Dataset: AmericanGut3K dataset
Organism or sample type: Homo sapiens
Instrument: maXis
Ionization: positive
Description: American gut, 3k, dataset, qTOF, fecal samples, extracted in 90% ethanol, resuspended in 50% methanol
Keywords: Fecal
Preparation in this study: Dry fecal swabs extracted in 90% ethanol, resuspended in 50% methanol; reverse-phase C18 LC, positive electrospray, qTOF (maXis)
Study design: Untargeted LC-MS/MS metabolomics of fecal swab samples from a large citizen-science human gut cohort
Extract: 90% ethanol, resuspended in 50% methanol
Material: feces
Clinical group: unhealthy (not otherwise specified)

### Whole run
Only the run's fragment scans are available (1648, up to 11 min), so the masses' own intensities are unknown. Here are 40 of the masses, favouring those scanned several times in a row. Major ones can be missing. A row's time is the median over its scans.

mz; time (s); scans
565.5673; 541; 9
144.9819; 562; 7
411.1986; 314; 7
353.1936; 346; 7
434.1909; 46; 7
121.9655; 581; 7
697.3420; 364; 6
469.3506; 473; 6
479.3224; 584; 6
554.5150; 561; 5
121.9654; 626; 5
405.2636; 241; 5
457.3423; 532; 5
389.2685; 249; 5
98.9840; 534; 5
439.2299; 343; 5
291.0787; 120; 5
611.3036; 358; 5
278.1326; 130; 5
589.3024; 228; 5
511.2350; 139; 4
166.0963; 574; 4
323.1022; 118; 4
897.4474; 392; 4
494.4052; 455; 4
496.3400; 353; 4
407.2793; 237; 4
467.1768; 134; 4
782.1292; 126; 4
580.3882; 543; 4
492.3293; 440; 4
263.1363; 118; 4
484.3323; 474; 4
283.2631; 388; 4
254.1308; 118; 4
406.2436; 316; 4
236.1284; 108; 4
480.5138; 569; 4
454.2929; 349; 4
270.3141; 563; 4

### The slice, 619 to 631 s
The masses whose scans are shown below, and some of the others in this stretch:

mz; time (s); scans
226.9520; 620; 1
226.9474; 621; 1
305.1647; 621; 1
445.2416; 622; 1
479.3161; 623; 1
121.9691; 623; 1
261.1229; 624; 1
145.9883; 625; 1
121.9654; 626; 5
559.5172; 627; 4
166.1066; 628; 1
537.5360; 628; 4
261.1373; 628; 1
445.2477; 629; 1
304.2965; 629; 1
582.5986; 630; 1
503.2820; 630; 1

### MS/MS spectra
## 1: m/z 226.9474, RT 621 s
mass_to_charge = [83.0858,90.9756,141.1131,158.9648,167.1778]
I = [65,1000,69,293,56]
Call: Likely inorganic or metal-containing ion. A better scan would help confirm this. Estimated probability 0.66.

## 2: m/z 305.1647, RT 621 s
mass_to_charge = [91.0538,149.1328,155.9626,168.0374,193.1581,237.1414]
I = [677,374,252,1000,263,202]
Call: Low-mass fragments fit 149.1328 C11H17+, 91.0538 C7H7+. Formula: undetermined. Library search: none.

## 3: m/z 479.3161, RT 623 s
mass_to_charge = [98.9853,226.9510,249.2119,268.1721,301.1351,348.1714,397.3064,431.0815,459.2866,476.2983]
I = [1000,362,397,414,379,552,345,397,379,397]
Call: Tentative composition C24H48O7P+. A better scan would help confirm this.

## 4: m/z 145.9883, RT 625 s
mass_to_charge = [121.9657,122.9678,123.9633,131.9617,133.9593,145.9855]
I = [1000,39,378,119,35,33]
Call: Likely inorganic or metal-containing ion. Estimated probability 0.80.

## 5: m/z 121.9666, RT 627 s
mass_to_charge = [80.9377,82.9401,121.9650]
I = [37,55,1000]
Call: Likely inorganic or metal-containing ion. Estimated probability 0.80.

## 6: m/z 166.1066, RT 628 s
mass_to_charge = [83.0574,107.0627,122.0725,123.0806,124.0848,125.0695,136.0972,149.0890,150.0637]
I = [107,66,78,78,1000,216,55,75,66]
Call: Low-mass fragments fit 136.0972 C5H14NO3+. Formula: undetermined. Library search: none.

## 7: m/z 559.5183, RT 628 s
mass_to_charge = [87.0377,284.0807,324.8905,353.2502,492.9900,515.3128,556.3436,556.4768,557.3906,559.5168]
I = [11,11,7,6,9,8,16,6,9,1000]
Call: Tentative composition C34H68N2NaO2+. Another ion of the same compound would help confirm this.

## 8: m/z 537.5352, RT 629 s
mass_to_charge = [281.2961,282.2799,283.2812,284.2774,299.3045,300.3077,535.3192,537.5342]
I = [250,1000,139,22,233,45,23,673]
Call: [M+H]+ of C34H68N2O2; a weak lead is N-[2-(hexadecanoylamino)ethyl]hexadecanamide, CCCCCCCCCCCCCCCC(=O)NCCNC(=O)CCCCCCCCCCCCCCC or something close to it. Estimated probability 0.68.

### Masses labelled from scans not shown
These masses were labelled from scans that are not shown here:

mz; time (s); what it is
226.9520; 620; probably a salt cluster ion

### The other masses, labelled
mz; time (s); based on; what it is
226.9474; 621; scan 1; probably an inorganic or metal-containing ion
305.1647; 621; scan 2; unknown
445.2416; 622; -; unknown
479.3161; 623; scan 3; tentatively C24H48O7P+
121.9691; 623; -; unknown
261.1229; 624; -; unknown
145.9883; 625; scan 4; probably an inorganic or metal-containing ion
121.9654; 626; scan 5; probably an inorganic or metal-containing ion
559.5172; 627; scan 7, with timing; probably [M+Na]+ of the molecule that gives 537.5360 (tentatively N-[2-(hexadecanoylamino)ethyl]hexadecanamide or an isomer), usually a lab contaminant
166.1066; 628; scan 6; unknown
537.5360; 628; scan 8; tentatively N-[2-(hexadecanoylamino)ethyl]hexadecanamide or an isomer, C34H68N2O2 [M+H]+, usually a lab contaminant
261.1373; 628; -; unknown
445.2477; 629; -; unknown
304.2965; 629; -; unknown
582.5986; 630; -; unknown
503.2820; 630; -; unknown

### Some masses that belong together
- At 628 s, 2 masses probably come from one molecule, tentatively N-[2-(hexadecanoylamino)ethyl]hexadecanamide or an isomer (C34H68N2O2), usually a lab contaminant: 537.5360 [M+H]+ and 559.5172 [M+Na]+.